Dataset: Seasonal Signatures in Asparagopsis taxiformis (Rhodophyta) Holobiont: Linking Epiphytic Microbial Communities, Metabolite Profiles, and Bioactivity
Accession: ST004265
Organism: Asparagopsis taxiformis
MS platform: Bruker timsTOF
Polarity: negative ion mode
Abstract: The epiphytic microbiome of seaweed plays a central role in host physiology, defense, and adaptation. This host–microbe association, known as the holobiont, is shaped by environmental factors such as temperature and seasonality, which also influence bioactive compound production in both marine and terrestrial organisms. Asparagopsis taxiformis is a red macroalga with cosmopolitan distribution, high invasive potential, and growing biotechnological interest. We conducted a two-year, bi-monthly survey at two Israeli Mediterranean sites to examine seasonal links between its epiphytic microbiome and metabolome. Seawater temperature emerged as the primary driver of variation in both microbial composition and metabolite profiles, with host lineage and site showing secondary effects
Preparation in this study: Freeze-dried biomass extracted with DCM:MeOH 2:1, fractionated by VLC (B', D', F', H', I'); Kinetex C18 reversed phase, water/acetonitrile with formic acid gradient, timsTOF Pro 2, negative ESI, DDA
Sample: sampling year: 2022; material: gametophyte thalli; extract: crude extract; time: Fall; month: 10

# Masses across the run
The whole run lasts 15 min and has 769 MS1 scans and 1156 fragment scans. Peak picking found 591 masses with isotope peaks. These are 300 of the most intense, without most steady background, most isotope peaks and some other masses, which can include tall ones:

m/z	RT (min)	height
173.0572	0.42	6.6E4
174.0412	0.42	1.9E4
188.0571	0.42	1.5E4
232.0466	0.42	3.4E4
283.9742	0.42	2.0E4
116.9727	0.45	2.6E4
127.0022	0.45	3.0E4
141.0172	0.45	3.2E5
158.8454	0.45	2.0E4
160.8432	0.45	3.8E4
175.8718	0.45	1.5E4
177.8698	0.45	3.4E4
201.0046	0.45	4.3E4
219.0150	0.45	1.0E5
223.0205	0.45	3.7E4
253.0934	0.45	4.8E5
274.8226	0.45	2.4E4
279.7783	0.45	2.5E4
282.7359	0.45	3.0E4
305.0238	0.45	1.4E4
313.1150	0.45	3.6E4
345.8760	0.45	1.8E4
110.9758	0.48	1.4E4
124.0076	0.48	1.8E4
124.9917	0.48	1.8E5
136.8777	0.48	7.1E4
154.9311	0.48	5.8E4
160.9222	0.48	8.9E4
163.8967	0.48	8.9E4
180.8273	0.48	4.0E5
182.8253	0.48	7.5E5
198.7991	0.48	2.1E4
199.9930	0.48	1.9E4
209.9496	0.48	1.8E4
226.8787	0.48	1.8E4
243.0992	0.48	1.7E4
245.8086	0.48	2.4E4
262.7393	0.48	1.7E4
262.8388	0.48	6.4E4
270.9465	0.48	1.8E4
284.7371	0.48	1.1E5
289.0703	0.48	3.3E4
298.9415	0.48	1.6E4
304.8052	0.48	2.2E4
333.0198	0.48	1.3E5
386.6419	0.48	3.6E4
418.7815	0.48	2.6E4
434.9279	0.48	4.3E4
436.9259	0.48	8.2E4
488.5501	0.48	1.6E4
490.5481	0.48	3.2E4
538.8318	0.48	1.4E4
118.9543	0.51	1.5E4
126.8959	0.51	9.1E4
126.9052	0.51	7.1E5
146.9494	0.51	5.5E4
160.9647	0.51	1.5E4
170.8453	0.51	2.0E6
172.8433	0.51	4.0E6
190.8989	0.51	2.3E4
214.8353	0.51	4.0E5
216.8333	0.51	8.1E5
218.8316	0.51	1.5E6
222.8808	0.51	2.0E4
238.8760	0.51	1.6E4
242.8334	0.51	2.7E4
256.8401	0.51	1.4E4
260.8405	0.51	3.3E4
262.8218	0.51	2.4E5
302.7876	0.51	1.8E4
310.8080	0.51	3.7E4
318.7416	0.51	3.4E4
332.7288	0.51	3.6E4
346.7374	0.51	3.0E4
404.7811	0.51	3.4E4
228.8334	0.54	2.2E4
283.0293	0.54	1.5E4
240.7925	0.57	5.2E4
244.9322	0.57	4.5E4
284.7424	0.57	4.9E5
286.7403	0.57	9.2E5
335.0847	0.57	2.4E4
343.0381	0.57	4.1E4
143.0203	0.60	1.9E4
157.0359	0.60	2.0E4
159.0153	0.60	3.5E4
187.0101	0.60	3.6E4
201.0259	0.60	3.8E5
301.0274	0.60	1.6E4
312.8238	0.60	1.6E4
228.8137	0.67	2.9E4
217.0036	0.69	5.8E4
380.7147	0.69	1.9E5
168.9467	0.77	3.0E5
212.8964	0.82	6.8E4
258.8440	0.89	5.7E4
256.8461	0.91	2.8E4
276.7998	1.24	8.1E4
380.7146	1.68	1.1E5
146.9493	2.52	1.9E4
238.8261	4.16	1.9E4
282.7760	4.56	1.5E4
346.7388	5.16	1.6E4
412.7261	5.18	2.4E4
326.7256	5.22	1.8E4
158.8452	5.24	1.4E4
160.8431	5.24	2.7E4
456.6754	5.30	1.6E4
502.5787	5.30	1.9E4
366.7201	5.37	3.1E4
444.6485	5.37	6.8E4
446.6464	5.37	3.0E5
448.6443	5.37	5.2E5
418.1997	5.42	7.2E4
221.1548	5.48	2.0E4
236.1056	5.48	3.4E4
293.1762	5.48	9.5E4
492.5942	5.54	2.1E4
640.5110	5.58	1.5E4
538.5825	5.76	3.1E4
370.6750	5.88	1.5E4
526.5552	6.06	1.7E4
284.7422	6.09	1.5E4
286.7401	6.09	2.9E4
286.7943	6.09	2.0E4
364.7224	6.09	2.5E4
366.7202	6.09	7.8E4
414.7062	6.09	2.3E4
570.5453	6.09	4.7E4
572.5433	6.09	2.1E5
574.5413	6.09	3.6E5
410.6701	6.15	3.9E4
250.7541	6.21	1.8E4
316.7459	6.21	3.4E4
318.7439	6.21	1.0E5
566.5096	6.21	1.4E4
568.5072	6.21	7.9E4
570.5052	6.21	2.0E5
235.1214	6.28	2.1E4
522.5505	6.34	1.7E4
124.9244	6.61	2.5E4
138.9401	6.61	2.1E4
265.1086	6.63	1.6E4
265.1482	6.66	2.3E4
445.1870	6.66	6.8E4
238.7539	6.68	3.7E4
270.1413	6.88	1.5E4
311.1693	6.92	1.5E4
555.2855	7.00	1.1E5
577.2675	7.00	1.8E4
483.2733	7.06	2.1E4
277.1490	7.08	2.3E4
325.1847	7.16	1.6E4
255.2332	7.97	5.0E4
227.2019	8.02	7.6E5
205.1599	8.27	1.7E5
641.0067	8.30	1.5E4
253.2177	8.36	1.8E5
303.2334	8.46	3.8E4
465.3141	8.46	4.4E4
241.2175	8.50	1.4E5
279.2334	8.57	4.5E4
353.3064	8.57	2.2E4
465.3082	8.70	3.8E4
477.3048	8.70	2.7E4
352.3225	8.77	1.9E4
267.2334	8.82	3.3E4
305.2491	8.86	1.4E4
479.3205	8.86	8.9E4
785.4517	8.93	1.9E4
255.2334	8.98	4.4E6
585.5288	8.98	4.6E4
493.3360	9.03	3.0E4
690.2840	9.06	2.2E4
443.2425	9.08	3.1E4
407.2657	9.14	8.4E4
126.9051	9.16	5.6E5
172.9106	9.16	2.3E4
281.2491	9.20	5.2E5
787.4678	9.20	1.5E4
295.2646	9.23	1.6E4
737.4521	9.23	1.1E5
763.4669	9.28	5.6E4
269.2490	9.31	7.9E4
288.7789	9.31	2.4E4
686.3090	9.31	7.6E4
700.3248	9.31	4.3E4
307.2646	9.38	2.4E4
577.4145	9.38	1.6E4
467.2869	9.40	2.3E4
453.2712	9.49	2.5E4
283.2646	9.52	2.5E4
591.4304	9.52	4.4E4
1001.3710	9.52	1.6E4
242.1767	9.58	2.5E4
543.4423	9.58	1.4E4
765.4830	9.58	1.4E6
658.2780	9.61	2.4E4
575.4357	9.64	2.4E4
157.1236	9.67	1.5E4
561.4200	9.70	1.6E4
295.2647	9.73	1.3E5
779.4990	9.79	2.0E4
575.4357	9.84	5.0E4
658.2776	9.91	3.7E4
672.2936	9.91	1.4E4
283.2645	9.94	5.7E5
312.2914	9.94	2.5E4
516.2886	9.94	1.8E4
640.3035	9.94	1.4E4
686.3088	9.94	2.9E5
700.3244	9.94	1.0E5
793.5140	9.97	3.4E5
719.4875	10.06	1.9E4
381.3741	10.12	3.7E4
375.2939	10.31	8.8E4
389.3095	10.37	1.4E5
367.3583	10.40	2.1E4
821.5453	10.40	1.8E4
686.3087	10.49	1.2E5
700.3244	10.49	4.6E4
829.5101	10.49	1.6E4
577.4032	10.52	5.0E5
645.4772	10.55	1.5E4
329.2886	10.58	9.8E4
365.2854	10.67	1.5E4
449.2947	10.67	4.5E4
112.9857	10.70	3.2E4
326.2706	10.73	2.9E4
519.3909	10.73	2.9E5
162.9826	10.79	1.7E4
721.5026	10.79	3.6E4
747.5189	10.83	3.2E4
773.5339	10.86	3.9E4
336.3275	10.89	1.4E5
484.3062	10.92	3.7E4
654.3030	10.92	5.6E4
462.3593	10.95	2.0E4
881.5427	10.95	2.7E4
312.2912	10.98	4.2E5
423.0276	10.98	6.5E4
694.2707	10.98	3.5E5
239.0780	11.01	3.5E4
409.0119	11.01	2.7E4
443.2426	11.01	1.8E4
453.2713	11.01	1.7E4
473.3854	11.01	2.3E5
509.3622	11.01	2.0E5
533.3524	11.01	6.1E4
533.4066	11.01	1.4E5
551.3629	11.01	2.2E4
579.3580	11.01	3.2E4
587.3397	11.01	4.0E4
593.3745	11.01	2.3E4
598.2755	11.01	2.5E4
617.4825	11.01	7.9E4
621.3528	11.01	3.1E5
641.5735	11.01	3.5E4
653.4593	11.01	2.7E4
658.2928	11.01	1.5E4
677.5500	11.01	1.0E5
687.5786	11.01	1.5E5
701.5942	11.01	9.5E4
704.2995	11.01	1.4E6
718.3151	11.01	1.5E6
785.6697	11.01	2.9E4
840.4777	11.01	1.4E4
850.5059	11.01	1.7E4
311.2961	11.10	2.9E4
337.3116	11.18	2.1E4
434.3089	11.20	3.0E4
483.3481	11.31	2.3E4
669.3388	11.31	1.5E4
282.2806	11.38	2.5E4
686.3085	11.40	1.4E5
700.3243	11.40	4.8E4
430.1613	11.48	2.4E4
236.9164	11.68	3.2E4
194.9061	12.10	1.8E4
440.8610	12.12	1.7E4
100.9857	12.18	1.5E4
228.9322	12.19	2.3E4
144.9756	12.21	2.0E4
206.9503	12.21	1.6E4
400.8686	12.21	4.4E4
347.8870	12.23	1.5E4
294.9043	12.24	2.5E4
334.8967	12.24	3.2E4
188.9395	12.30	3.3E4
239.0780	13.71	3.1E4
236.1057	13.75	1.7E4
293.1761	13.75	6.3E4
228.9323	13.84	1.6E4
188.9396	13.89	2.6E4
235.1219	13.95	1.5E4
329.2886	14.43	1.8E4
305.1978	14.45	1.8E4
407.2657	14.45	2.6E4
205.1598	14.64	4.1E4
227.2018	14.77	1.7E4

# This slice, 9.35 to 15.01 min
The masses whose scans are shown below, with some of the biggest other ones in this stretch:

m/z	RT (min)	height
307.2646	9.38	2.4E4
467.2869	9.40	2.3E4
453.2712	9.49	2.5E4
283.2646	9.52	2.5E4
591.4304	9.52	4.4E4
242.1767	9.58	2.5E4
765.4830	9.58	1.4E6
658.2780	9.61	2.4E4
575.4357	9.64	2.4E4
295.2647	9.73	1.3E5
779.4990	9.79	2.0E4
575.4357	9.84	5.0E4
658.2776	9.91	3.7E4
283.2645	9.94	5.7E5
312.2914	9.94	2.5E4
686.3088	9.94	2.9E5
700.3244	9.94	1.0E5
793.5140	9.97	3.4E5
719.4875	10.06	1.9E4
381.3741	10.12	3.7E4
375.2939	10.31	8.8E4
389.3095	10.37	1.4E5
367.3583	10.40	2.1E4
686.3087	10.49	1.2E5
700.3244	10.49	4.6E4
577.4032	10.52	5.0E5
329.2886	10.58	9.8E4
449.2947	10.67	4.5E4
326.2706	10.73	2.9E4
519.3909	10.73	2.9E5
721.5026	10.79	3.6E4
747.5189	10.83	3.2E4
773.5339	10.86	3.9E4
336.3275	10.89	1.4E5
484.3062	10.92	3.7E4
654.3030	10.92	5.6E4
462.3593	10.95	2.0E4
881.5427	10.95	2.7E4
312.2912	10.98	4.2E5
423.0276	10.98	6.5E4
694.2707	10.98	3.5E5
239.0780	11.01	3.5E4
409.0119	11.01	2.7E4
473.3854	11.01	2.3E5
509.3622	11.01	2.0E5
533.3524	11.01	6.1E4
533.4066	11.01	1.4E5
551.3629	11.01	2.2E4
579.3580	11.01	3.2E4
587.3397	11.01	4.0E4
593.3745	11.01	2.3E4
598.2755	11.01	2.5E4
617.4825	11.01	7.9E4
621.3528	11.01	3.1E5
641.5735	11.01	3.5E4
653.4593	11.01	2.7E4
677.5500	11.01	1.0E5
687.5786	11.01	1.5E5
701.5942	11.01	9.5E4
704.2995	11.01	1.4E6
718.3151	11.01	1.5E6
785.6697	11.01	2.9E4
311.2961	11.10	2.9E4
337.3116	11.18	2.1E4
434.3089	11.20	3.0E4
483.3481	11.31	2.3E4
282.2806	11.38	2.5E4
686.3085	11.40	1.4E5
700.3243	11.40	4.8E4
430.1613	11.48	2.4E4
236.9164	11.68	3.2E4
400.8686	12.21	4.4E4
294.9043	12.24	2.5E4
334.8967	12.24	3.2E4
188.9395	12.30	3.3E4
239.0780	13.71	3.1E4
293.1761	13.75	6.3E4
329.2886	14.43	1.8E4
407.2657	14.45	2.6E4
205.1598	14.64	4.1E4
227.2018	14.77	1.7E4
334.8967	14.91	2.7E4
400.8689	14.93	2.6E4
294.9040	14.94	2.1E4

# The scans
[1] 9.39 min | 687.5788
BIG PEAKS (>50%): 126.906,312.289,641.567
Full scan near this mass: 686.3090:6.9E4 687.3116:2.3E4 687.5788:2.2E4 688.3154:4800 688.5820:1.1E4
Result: Likely inorganic or metal-containing ion. The spectrum may be mixed.

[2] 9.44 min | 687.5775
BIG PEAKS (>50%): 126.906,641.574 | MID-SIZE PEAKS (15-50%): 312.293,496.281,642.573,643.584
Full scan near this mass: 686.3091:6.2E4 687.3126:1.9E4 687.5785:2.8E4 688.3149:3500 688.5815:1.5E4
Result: Likely inorganic or metal-containing ion.

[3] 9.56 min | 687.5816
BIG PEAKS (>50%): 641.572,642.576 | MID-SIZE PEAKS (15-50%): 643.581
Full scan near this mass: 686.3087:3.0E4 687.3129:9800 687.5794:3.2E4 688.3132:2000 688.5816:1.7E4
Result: Likely inorganic or metal-containing ion.

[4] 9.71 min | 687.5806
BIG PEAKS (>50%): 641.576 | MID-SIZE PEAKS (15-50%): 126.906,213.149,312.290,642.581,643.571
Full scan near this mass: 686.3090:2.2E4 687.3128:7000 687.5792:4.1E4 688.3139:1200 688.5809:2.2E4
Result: Tentative composition C40H79O8-. A better scan would help confirm this.

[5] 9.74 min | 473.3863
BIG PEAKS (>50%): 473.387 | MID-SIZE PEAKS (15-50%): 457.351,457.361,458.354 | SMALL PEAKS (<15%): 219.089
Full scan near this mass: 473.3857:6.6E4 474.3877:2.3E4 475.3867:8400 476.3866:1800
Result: Tentative composition C27H53O6-. This ion alone may not settle the call.

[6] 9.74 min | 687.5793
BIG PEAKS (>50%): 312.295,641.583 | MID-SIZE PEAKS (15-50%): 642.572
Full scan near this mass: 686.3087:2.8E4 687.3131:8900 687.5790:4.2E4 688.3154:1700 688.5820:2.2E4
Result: Likely inorganic or metal-containing ion.

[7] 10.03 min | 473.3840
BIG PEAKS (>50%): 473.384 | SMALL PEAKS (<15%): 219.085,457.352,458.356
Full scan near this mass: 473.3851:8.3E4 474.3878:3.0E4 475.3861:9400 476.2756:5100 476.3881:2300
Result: Tentative composition C27H53O6-. This ion alone may not settle the call.

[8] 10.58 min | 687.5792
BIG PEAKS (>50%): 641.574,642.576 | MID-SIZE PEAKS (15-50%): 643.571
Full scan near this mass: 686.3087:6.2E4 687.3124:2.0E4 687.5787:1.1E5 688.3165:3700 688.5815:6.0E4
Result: Likely inorganic or metal-containing ion.

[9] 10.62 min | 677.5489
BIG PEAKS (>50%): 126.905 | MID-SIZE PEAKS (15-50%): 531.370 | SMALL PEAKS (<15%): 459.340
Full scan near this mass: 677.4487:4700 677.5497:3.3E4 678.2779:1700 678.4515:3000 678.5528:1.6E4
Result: This mass peaks at the same time as that of scan 4, and together they fit one molecule, C39H78O6, as [M+HCOO]- there and [M+Cl]- here. Going by this scan only: Likely inorganic or metal-containing ion. A better scan would help confirm this.

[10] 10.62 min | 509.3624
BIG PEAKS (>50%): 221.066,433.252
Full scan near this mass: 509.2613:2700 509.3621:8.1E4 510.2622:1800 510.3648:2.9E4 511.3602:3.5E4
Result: Tentative composition C33H49O4-. A better scan would help confirm this. Some main peaks are unassigned, so the spectrum may be mixed.

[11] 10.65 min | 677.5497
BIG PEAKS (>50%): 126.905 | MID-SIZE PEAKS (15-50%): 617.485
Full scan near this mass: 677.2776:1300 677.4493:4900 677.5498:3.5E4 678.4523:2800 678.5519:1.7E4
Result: This mass peaks at the same time as that of scan 4, and together they fit one molecule, C39H78O6, as [M+HCOO]- there and [M+Cl]- here. From this scan alone: Likely inorganic or metal-containing ion. A better scan would help confirm this.

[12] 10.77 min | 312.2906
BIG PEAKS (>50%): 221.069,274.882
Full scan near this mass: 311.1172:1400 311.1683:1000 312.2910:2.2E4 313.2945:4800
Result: Tentative composition C19H38NO2-. A better scan would help confirm this. Some main peaks are unassigned, so the spectrum may be mixed.

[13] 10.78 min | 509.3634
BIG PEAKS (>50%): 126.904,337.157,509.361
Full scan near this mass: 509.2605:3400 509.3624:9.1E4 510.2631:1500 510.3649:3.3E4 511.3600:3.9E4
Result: Tentative composition C33H49O4-. A better scan would help confirm this. Some main peaks are unassigned, so the spectrum may be mixed.

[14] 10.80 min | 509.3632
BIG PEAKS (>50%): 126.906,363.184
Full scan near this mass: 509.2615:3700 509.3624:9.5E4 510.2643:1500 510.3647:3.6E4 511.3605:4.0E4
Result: Tentative composition C33H49O4-. A better scan would help confirm this. Some main peaks are unassigned, so the spectrum may be mixed.

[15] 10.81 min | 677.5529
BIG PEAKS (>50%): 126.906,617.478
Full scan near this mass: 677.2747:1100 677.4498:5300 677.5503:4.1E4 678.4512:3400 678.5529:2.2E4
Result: This mass peaks at the same time as that of scan 4, and together they fit one molecule, C39H78O6, as [M+HCOO]- there and [M+Cl]- here. Without that clue: Likely inorganic or metal-containing ion. A better scan would help confirm this.

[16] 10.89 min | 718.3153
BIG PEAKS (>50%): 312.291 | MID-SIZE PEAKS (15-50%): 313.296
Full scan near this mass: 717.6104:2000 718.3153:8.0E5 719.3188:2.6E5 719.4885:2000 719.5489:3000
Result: Level 4: C37H43F2N7O6 | [M-H]-.

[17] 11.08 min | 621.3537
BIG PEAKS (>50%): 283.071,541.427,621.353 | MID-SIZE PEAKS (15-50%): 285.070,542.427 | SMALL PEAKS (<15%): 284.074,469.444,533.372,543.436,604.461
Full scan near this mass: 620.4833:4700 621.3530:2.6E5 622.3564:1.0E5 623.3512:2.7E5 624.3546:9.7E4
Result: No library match. Candidate ion formulas, none certain: C35H58BrO4-, score 0.21.

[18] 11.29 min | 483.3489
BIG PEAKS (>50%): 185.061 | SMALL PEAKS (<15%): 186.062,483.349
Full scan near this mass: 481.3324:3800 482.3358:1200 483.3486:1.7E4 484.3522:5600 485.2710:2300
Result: The ion is C31H47O4-. A better scan would help confirm this.
Peaks: m/z 483.349 precursor; m/z 185.061 C12H9O2-

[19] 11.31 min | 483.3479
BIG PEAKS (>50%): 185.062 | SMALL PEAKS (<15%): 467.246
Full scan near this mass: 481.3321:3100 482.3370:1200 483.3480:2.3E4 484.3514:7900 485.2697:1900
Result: The ion is C31H47O4-. A better scan would help confirm this.
Peaks: m/z 185.062 C12H9O2-

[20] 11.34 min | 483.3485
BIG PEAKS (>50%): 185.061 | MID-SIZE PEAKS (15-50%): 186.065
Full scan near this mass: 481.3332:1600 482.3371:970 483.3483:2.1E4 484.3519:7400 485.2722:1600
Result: The ion is C31H47O4-. A better scan would help confirm this.
Peaks: m/z 185.061 C12H9O2-

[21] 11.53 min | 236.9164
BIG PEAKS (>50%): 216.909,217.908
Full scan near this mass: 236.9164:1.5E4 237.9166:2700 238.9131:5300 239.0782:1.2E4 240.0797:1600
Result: Likely inorganic or metal-containing ion. A better scan would help confirm this.

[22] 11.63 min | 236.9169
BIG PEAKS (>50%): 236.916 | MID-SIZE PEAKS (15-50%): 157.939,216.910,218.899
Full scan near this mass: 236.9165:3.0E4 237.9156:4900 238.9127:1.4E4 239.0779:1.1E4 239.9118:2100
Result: Likely inorganic or metal-containing ion. A better scan would help confirm this.

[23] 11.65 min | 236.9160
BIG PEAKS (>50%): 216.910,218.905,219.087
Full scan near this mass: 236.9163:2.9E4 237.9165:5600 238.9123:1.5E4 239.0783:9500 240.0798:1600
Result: Likely inorganic or metal-containing ion.

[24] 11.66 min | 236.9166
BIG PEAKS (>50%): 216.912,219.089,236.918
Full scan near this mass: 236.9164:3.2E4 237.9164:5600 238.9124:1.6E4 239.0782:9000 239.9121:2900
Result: Likely inorganic or metal-containing ion. A better scan would help confirm this.

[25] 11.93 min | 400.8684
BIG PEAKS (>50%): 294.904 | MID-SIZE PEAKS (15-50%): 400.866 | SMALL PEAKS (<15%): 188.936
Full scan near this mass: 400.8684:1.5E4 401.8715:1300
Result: Likely inorganic or metal-containing ion. A better scan would help confirm this.

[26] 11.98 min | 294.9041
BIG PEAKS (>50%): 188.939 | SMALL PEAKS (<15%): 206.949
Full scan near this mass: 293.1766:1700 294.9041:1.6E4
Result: Likely inorganic or metal-containing ion.

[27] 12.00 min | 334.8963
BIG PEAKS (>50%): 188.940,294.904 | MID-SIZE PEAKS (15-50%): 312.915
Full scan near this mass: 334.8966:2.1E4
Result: Likely inorganic or metal-containing ion.

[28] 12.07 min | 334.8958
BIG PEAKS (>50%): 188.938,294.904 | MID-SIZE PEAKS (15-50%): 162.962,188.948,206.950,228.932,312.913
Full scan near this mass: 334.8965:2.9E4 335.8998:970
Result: Likely inorganic or metal-containing ion.

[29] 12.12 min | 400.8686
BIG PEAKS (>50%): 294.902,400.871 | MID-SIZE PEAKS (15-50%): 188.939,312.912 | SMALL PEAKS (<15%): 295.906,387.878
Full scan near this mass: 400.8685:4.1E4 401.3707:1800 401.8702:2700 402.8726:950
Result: Likely inorganic or metal-containing ion.

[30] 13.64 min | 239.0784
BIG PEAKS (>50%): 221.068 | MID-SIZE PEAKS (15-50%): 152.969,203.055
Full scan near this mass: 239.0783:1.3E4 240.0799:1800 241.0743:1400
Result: The ion is C8H15O8-. A better scan would help confirm this.

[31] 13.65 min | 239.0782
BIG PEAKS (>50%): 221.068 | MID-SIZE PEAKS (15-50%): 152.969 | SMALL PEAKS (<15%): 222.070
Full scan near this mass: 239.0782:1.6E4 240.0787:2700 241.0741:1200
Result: Ion C8H15O8-, likely [M-H]- of C8H16O8; structure open. A better scan would help confirm this.
Peaks: m/z 221.068 C8H13O7- (H2O lost)

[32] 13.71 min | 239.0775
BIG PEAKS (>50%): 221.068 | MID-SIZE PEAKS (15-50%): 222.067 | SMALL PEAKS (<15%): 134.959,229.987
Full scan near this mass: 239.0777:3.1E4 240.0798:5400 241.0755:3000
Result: The ion is C8H15O8-. A better scan would help confirm this.

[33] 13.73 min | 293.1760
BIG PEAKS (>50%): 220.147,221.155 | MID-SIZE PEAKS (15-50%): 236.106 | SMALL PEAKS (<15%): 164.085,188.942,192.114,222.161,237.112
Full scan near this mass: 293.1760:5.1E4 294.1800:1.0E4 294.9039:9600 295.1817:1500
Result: Tentatively CC(C)(C)C1=CC(O)(CCC(=O)O)C=C(C(C)(C)C)C1=O or a related isomer (C17H26O4, [M-H]-).
Peaks: m/z 236.106 C13H16O4-•; m/z 221.155 C14H21O2- (C3H4O2 lost); m/z 220.147 C14H20O2-•
Possible structures for C17H26O4 [M-H]- (probability): 0.34 CC(C)(C)C1=CC(O)(CCC(=O)O)C=C(C(C)(C)C)C1=O; 0.10 2-(3,5-ditert-butyl-4-hydroxyphenoxy)propanoic acid, CC(Oc1cc(C(C)(C)C)c(O)c(C(C)(C)C)c1)C(=O)O; 0.56 not listed

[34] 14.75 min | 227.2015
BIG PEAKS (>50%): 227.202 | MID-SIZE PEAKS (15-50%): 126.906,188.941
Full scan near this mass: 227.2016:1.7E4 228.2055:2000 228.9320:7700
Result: Tentative composition C14H27O2-.

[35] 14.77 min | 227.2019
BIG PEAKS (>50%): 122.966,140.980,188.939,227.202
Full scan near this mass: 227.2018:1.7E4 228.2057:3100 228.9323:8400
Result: The ion is C14H27O2-. A better scan would help confirm this. Some main peaks are unassigned, so the spectrum may be mixed.

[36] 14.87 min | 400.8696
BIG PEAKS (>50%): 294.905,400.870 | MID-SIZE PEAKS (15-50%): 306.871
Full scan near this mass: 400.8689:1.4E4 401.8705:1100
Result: Likely inorganic or metal-containing ion. A better scan would help confirm this.

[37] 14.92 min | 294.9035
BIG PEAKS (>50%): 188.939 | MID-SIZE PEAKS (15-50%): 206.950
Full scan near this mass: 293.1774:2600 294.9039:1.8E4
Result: Likely inorganic or metal-containing ion.

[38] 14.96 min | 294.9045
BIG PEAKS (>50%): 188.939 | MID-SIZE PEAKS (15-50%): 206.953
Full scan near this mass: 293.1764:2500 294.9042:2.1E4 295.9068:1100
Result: Likely inorganic or metal-containing ion.

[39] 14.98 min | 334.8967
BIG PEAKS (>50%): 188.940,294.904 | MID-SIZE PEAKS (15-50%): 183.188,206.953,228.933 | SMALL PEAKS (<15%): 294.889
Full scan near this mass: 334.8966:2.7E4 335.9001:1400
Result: Likely inorganic or metal-containing ion.

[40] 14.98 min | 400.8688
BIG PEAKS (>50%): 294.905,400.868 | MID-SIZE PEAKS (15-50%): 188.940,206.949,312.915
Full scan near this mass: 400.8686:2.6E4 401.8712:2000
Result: Likely inorganic or metal-containing ion.

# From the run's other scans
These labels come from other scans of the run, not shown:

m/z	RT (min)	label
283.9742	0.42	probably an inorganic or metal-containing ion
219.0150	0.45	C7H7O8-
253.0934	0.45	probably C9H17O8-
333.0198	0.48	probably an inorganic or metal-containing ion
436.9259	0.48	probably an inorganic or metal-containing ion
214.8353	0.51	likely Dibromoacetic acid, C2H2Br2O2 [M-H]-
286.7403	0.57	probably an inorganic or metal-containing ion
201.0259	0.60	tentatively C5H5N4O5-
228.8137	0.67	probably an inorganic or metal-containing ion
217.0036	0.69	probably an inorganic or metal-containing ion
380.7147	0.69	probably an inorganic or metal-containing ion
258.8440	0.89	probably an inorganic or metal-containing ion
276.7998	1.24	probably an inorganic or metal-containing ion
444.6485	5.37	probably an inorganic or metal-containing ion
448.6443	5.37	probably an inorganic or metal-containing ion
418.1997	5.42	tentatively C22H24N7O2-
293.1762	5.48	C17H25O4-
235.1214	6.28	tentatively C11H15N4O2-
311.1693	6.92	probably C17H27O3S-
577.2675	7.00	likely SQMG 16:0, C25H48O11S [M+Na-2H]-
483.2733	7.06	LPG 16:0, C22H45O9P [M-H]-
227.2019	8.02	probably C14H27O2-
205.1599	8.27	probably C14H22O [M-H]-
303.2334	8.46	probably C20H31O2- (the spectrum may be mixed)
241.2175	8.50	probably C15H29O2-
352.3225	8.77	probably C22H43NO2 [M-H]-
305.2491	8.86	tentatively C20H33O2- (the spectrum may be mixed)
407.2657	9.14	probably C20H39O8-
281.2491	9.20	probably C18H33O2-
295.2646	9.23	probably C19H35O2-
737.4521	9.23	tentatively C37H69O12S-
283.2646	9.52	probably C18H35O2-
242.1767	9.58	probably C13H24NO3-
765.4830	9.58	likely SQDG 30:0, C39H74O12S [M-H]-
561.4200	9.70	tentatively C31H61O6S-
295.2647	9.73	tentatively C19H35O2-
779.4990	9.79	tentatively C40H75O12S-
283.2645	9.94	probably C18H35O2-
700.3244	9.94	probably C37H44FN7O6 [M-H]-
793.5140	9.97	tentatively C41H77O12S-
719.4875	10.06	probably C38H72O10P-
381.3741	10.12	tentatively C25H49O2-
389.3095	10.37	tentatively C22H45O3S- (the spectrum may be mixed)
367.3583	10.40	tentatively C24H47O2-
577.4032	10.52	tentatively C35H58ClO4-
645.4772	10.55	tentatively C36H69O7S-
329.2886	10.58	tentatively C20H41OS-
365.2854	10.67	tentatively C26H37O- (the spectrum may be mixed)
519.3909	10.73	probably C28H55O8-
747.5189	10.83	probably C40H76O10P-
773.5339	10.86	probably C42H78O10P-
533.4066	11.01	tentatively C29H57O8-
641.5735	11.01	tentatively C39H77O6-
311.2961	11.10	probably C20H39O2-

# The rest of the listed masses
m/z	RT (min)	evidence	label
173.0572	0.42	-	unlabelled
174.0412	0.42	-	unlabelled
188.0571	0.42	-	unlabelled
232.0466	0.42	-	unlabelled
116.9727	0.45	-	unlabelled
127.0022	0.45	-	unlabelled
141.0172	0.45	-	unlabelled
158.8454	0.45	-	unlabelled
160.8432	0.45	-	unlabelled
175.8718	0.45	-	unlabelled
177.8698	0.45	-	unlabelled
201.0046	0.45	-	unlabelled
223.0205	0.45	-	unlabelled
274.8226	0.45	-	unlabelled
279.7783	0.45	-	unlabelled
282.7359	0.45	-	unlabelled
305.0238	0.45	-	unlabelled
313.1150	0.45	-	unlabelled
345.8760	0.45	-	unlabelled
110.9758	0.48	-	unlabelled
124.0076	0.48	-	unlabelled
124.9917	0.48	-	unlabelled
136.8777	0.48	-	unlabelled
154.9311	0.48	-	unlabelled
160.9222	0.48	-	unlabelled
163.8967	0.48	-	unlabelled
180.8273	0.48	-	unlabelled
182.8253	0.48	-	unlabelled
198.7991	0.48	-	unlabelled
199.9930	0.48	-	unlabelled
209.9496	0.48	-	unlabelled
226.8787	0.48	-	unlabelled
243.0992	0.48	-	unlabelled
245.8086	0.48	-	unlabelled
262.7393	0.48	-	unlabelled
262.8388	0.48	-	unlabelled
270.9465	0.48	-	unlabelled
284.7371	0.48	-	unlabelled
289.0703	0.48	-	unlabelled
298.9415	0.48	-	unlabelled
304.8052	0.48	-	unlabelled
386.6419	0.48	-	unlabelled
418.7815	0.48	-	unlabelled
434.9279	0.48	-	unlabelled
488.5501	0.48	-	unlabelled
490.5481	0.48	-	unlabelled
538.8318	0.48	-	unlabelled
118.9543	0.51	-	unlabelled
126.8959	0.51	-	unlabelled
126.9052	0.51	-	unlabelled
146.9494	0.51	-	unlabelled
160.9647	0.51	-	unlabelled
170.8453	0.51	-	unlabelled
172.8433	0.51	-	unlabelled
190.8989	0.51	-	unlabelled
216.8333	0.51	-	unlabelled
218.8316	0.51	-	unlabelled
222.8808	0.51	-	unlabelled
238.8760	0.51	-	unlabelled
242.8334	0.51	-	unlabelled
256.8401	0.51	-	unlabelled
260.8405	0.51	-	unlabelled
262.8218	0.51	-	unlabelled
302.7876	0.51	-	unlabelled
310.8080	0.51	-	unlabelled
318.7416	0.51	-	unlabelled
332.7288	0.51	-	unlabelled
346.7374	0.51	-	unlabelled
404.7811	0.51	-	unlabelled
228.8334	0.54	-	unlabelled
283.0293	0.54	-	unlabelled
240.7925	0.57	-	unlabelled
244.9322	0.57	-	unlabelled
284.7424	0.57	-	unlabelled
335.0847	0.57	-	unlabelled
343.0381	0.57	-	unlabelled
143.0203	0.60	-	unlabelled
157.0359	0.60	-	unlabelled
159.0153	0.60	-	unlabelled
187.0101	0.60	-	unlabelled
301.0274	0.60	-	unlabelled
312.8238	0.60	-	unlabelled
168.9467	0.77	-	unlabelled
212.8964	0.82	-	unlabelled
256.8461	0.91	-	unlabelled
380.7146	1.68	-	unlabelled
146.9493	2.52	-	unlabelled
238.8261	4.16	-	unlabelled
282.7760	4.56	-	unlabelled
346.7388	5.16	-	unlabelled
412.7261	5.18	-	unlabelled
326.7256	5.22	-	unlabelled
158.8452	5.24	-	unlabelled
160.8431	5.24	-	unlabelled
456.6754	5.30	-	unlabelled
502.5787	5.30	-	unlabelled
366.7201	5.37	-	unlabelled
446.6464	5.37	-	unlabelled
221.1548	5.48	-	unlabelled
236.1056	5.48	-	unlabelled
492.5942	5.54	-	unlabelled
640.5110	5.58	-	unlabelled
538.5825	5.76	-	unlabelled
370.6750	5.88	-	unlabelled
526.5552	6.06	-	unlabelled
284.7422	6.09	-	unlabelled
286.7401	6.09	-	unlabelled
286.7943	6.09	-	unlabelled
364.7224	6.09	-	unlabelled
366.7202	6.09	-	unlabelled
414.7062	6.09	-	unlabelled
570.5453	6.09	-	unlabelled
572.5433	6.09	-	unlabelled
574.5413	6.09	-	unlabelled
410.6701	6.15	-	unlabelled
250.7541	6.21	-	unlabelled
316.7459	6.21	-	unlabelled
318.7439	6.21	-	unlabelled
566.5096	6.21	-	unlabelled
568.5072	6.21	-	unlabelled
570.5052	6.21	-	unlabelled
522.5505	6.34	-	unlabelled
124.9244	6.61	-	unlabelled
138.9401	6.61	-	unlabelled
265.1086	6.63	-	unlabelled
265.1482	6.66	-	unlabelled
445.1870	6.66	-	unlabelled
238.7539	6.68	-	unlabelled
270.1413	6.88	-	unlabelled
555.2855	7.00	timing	probably [M-H]- of the molecule that gives 577.2675 (likely SQMG 16:0)
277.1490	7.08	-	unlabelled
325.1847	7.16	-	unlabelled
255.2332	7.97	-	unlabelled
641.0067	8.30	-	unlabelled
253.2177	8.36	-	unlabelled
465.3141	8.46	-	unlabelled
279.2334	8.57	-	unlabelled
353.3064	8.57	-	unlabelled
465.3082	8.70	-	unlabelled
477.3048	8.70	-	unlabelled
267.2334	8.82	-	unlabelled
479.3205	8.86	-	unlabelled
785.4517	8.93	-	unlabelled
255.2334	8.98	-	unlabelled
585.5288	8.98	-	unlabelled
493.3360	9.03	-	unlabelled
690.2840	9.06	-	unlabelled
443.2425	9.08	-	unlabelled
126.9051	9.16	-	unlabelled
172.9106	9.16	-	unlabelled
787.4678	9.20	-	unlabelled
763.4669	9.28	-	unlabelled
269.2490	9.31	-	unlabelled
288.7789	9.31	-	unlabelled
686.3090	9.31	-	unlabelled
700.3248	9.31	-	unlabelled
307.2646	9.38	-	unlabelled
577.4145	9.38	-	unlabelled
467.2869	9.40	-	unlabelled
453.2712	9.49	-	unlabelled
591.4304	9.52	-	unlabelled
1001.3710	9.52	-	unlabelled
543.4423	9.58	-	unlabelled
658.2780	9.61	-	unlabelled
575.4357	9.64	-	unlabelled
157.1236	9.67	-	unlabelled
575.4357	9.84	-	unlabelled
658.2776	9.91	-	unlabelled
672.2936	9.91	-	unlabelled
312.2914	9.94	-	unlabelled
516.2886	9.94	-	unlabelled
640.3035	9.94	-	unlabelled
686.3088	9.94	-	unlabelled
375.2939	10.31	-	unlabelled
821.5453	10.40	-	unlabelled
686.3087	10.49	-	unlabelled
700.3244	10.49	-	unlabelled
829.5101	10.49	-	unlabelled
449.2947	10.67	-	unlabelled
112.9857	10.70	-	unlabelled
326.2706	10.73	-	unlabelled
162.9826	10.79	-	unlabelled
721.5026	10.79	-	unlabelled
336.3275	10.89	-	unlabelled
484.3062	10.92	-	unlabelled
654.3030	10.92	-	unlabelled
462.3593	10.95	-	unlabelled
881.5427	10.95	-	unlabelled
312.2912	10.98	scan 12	tentatively C19H38NO2- (the spectrum may be mixed)
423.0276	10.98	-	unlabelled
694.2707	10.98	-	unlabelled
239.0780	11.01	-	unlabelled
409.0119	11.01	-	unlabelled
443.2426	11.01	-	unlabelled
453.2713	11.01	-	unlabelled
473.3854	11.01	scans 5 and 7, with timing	probably [M-H]- of the molecule that gives 533.4066 (tentatively C27H54O6)
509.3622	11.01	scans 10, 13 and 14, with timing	tentatively C33H49O4- (the spectrum may be mixed), though it may just be [M+Cl]- of the molecule that gives 533.4066 (tentatively C27H54O6)
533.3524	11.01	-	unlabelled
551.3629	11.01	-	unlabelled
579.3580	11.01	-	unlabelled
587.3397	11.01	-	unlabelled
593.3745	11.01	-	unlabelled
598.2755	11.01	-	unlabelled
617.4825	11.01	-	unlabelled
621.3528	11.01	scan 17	unlabelled
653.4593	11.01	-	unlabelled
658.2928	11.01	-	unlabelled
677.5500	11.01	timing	probably [M+Cl]- of the molecule that gives 641.5735 (tentatively C39H78O6)
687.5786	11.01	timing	probably [M+HCOO]- of the molecule that gives 641.5735 (tentatively C39H78O6)
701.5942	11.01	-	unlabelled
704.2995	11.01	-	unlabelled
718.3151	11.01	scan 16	probably C37H43F2N7O6 [M-H]-
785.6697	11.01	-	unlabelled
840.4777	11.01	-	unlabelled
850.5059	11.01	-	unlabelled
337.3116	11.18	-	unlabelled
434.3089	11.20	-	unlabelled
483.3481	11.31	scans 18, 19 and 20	probably C31H47O4-
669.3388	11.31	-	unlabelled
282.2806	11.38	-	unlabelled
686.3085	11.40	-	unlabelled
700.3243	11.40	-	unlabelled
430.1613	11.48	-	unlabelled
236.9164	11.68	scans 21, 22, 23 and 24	probably an inorganic or metal-containing ion
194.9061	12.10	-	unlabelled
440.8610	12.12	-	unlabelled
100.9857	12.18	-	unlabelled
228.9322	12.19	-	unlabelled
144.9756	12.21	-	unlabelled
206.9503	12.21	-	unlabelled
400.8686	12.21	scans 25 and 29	probably an inorganic or metal-containing ion
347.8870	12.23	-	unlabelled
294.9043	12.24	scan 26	probably an inorganic or metal-containing ion
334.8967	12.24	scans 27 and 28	probably an inorganic or metal-containing ion
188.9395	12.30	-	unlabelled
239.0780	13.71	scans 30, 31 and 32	probably C8H16O8 [M-H]-
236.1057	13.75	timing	probably an in-source fragment of the molecule that gives 293.1761 (tentatively CC(C)(C)C1=CC(O)(CCC(=O)O)C=C(C(C)(C)C)C1=O or an isomer), usually a lab contaminant
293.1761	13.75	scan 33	tentatively CC(C)(C)C1=CC(O)(CCC(=O)O)C=C(C(C)(C)C)C1=O or an isomer, C17H26O4 [M-H]-, usually a lab contaminant
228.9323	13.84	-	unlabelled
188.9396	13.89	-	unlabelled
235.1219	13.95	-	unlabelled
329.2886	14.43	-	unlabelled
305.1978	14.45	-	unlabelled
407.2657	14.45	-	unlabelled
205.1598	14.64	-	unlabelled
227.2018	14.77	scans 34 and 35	tentatively C14H27O2-
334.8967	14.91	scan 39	probably an inorganic or metal-containing ion
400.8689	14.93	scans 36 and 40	probably an inorganic or metal-containing ion
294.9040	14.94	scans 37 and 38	probably an inorganic or metal-containing ion

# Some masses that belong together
- At 7.00 min, 2 masses probably come from one molecule, likely SQMG 16:0 (C25H48O11S): 577.2675 [M+Na-2H]- and 555.2855 [M-H]-.
- At 11.01 min, 2 masses probably come from one molecule, C27H54O6: 533.4066 [M+CH3COO]- and 473.3854 [M-H]-.
- At 11.01 min, 3 masses probably come from one molecule, C39H78O6: 641.5735 [M-H]-, 687.5786 [M+HCOO]- and 677.5500 [M+Cl]-.
- At 13.75 min, 2 masses probably come from one molecule, tentatively CC(C)(C)C1=CC(O)(CCC(=O)O)C=C(C(C)(C)C)C1=O or an isomer (C17H26O4), usually a lab contaminant: 293.1761 [M-H]- and 236.1057 fragment.